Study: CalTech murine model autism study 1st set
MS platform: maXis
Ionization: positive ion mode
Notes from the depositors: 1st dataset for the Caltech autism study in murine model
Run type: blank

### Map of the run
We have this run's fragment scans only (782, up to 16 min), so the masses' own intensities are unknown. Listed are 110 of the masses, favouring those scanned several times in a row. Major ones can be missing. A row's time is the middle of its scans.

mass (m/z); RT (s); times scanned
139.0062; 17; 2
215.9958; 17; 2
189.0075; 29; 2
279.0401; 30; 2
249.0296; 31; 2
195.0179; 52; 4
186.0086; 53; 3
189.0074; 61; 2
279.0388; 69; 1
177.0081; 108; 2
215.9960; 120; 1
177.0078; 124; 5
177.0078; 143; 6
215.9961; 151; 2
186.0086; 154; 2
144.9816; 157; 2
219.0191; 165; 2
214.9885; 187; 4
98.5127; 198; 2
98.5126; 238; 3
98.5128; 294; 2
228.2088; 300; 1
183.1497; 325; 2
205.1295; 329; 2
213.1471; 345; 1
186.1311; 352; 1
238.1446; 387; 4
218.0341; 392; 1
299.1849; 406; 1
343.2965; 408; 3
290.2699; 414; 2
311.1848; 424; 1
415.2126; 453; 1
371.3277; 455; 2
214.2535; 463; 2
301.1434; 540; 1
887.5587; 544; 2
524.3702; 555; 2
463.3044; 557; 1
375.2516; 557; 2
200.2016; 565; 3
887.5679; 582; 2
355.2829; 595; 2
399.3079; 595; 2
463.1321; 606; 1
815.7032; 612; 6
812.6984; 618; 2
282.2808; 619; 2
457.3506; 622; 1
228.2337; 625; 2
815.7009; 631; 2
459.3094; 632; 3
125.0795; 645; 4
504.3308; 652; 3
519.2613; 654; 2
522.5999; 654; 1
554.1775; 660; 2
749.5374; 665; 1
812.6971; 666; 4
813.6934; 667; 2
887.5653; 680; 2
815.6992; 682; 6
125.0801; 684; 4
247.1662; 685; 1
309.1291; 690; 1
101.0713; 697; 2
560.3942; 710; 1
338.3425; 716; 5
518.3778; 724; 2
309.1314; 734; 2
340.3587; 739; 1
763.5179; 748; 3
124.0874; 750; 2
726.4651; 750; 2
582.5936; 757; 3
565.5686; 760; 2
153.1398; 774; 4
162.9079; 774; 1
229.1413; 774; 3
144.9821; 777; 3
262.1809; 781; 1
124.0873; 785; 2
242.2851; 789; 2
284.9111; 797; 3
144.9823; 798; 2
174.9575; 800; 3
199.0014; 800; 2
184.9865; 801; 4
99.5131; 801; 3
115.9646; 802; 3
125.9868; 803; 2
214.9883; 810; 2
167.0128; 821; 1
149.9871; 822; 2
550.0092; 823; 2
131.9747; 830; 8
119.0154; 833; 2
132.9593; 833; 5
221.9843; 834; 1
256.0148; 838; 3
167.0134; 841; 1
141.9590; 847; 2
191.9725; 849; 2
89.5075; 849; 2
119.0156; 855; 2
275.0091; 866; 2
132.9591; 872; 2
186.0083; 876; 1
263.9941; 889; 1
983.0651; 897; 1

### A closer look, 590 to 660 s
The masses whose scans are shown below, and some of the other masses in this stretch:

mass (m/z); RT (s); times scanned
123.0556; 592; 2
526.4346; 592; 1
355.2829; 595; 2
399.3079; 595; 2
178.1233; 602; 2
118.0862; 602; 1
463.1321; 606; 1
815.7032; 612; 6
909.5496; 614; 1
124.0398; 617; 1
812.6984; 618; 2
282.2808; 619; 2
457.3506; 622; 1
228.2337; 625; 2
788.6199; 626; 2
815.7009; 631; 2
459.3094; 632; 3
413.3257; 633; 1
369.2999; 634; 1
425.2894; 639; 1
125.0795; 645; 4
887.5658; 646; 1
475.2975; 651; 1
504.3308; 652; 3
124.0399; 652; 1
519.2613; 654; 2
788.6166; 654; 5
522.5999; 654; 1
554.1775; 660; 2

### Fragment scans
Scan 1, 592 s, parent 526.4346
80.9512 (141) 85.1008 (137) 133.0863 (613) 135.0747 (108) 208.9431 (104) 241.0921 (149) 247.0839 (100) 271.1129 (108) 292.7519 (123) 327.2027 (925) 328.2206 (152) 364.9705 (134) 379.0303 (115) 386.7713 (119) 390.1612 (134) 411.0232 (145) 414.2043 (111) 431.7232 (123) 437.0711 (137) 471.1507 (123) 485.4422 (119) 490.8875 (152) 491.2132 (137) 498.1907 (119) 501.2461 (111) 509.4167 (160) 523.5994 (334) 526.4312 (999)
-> Not annotated.

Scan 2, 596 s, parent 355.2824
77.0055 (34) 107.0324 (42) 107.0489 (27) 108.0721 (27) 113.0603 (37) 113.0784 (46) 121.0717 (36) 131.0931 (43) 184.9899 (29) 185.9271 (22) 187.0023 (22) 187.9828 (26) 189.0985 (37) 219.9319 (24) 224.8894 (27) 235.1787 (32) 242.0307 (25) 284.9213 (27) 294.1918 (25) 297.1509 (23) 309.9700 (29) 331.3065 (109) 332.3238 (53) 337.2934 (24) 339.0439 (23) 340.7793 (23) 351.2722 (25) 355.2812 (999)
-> Ion formula probably C21H39O4+. A better scan would help confirm this.

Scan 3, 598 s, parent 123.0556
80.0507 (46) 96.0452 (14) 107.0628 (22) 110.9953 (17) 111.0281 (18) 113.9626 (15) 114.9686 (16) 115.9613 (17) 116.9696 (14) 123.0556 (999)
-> Ion formula probably C6H7N2O+.

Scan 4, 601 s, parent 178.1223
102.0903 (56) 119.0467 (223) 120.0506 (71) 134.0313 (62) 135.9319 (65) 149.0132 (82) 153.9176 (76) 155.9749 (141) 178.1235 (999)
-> Ion formula probably C11H16NO+.

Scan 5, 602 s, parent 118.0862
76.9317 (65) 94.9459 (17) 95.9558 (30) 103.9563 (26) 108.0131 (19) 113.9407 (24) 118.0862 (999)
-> Ion formula probably C5H12NO2+.

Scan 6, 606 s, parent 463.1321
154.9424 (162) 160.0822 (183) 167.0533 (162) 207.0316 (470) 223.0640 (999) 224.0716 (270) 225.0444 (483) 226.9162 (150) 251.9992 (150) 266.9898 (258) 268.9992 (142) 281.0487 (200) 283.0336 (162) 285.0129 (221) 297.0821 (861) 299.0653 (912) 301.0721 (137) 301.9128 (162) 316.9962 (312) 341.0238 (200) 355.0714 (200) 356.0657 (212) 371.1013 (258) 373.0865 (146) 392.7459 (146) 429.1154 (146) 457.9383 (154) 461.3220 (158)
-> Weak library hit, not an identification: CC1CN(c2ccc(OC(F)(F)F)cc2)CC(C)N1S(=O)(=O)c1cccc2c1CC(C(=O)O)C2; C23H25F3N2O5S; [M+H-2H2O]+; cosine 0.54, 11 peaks.

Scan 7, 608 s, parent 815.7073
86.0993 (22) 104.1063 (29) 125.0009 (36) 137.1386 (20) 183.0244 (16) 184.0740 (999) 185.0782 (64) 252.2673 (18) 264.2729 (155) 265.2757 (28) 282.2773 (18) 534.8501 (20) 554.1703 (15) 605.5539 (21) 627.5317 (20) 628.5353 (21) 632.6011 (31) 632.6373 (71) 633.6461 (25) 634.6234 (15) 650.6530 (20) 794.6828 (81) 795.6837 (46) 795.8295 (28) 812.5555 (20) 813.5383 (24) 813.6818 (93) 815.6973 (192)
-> [M+H]+ of SM 42:1;O2, C47H95N2O6P.

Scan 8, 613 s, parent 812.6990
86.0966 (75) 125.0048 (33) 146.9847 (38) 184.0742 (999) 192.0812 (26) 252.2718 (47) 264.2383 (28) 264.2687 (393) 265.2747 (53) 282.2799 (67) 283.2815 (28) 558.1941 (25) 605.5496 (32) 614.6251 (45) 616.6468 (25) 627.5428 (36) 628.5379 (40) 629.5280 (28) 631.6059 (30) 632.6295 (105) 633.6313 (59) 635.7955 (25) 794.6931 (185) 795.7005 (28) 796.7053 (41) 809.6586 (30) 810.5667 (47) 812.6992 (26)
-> HexCer 18:1;O2/24:0, C48H93NO8, [M+H]+; hexosylceramide by its class-specific fragments. Double-bond positions are not determined.
Peaks:
264.2687 C18H34N+
282.2799 C18H36NO+
614.6251 C42H80NO+
632.6295 C42H82NO2+
633.6313 C46H81+
812.6992 C48H94NO8+ precursor

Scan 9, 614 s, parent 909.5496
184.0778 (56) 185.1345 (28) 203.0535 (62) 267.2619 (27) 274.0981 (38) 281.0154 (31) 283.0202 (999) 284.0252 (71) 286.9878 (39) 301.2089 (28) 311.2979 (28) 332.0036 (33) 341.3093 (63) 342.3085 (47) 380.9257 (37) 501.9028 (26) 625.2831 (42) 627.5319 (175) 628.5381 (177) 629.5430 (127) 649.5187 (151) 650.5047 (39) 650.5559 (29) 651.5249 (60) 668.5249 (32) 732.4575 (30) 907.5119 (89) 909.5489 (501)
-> Tentatively the lipid PI 38:4 (C47H83O13P, [M+Na]+).
Peaks:
203.0535 C8H11O6+
909.5489 C47H83NaO13P+ precursor

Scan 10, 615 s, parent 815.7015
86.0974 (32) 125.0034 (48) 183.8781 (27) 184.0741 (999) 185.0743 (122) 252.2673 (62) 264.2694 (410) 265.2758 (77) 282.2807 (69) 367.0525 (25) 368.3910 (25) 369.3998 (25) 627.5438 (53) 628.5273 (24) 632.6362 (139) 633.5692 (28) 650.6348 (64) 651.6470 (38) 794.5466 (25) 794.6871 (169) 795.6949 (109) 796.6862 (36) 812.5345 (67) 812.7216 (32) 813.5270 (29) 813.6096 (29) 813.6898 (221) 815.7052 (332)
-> Level 3: SM 42:1;O2 | C47H95N2O6P | [M+H]+. Only the total of carbons and double bonds is known.
Peaks:
252.2673 C17H34N+
264.2694 C18H34N+
627.5438 C38H76O4P+
815.7052 C47H96N2O6P+ precursor

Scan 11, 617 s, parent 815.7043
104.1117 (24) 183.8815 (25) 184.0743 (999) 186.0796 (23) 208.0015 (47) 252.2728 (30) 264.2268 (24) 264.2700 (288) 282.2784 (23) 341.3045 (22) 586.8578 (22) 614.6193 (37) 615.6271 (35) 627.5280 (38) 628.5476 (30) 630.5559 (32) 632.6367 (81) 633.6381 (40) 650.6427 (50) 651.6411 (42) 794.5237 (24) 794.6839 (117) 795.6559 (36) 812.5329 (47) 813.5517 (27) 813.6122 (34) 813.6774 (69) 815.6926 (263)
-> [M+H]+ of SM 42:1;O2, C47H95N2O6P.
Peaks:
650.6427 C42H84NO3+
815.6926 C47H96N2O6P+ precursor

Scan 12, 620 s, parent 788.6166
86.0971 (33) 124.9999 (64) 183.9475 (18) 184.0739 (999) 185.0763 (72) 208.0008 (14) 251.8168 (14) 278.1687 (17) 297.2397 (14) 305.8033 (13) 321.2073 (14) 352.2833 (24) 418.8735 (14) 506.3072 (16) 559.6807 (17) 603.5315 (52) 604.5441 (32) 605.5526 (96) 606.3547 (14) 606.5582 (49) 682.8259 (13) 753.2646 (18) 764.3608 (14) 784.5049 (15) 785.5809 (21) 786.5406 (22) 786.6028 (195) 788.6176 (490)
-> phosphatidylcholine; PC 36:1; C44H86NO8P; [M+H]+. Sum composition; the individual chains are not resolved.
Peaks:
124.9999 C2H6O4P+
603.5315 C39H71O4+
788.6176 C44H87NO8P+ precursor

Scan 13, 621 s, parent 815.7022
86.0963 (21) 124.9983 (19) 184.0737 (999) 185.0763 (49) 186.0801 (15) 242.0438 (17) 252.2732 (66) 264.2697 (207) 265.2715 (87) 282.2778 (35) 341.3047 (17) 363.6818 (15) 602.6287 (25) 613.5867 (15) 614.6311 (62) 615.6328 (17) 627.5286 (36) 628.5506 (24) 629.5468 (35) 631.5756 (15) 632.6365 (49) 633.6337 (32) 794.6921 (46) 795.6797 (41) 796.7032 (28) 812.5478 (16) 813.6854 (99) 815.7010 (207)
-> Lipid: SM 42:1;O2 (C47H95N2O6P, [M+H]+).

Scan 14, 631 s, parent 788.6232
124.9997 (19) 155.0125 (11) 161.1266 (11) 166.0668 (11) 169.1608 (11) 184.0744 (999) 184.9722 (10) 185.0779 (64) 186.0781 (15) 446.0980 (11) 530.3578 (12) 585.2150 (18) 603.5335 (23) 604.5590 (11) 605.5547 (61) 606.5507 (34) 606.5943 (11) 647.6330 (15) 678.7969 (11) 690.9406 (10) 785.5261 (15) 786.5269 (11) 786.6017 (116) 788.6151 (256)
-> C44H87NO8P+; most likely C44H86NO8P as [M+H]+. No structure assigned. Class: Glycerophospholipids.

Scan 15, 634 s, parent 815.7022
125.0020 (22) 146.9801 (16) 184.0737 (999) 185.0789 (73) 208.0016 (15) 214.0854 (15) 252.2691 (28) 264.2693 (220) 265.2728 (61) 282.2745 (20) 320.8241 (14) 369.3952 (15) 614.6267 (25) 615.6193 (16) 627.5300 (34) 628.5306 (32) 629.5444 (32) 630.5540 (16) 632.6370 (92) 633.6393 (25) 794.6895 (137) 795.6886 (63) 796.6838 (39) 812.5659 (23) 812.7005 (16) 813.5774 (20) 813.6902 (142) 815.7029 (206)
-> Fragments are those of a sphingomyelin. Mass fits SM 42:1;O2, C47H95N2O6P, as [M+H]+. Sum composition; the individual chains are not resolved.
Peaks:
264.2693 C18H34N+
815.7029 C47H96N2O6P+ precursor

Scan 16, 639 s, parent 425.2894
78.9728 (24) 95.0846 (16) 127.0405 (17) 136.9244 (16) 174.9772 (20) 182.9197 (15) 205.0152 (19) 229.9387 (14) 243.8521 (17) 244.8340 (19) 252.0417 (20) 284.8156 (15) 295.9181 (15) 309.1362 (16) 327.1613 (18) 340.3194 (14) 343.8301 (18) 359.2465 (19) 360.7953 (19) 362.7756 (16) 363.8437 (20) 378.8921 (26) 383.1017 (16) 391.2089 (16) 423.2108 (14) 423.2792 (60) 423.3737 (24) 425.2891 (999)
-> Unknown.

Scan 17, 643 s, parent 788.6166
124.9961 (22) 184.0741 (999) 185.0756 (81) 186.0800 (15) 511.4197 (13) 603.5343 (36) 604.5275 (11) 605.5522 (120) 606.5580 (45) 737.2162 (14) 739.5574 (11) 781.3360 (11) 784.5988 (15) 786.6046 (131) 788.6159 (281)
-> phosphatidylcholine; PC 36:1; C44H86NO8P; [M+H]+. Sum composition; the individual chains are not resolved.

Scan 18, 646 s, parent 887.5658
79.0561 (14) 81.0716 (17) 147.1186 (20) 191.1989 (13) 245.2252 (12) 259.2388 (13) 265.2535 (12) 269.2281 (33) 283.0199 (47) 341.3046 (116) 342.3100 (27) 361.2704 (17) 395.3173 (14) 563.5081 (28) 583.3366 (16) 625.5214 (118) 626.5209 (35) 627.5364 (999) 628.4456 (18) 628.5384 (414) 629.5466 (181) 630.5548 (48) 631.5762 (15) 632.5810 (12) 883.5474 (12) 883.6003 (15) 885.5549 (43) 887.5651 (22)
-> C47H84O13P+; most likely C47H83O13P as [M+H]+. No structure assigned. Class: Glycerophospholipids.
Peaks:
283.0199 C8H12O9P+
341.3046 C21H41O3+
625.5214 C41H69O4+
627.5364 C41H71O4+
629.5466 C41H73O4+
887.5651 C47H84O13P+ precursor

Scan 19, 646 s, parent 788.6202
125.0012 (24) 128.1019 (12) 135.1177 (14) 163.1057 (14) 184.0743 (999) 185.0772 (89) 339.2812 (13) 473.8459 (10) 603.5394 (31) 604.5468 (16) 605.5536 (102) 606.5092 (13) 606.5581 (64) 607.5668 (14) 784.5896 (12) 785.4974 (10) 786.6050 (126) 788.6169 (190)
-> C44H87NO8P+; most likely C44H86NO8P as [M+H]+. No structure assigned. Class: Glycerophospholipids.
Peaks:
605.5536 C42H71NO+•
788.6169 C44H87NO8P+ precursor

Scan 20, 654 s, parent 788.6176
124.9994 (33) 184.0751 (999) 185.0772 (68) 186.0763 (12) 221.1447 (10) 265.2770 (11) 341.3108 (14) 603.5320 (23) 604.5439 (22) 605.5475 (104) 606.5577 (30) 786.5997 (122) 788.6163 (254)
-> C44H87NO8P+; most likely C44H86NO8P as [M+H]+. No structure assigned.
Peaks:
184.0751 C12H10NO+
605.5475 C39H73O4+
788.6163 C44H87NO8P+ precursor

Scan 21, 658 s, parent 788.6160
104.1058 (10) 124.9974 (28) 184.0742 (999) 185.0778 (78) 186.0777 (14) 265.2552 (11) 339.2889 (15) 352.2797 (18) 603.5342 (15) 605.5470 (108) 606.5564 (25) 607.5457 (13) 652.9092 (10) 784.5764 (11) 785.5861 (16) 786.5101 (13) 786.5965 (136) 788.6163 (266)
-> [M+H]+ of PC 36:1, C44H86NO8P (rule-based lipid annotation). Sum composition; the individual chains are not resolved.
Peaks:
605.5470 C39H73O4+
788.6163 C44H87NO8P+ precursor

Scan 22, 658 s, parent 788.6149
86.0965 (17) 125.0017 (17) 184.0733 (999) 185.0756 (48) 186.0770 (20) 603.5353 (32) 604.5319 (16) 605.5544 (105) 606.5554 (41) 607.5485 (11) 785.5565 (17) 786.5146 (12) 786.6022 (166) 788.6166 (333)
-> Lipid: PC 36:1 (C44H86NO8P, [M+H]+). Only the total of carbons and double bonds is known.
Peaks:
184.0733 C5H15NO4P+
605.5544 C42H71NO+•
788.6166 C44H87NO8P+ precursor

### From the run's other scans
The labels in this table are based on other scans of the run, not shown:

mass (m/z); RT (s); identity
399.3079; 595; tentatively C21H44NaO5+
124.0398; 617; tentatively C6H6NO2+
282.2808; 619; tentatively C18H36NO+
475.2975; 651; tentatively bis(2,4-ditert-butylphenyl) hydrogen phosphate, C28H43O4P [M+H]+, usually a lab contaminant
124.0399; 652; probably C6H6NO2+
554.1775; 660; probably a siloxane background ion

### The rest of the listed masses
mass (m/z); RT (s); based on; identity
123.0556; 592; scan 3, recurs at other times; tentatively C6H7N2O+ (perhaps background, or a peak's tail)
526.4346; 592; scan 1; unlabelled
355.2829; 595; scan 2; tentatively C21H39O4+
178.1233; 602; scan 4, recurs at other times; tentatively C11H16NO+ (perhaps background, or a peak's tail)
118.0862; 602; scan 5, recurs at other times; tentatively C5H12NO2+ (perhaps background, or a peak's tail)
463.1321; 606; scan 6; unlabelled
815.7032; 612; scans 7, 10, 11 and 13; SM 42:1;O2, C47H95N2O6P [M+H]+
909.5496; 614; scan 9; tentatively PI 38:4, C47H83O13P [M+Na]+
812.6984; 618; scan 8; HexCer 18:1;O2/24:0, C48H93NO8 [M+H]+
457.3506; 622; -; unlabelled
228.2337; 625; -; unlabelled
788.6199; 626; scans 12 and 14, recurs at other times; PC 36:1, C44H86NO8P [M+H]+ (perhaps background, or a peak's tail)
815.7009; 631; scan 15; SM 42:1;O2, C47H95N2O6P [M+H]+
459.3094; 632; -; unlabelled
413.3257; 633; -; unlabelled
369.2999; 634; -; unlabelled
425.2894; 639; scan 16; unlabelled
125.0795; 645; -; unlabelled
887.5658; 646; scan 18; probably C47H83O13P [M+H]+
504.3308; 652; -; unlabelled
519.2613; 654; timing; probably [M+2Na-H]+ of the molecule that gives 475.2975 (C28H43O4P), usually a lab contaminant
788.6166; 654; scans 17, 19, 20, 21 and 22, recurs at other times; PC 36:1, C44H86NO8P [M+H]+ (perhaps background, or a peak's tail)
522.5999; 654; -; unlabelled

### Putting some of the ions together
- At 651 s, 2 masses probably come from one molecule, tentatively bis(2,4-ditert-butylphenyl) hydrogen phosphate (C28H43O4P), usually a lab contaminant: 475.2975 [M+H]+ and 519.2613 [M+2Na-H]+.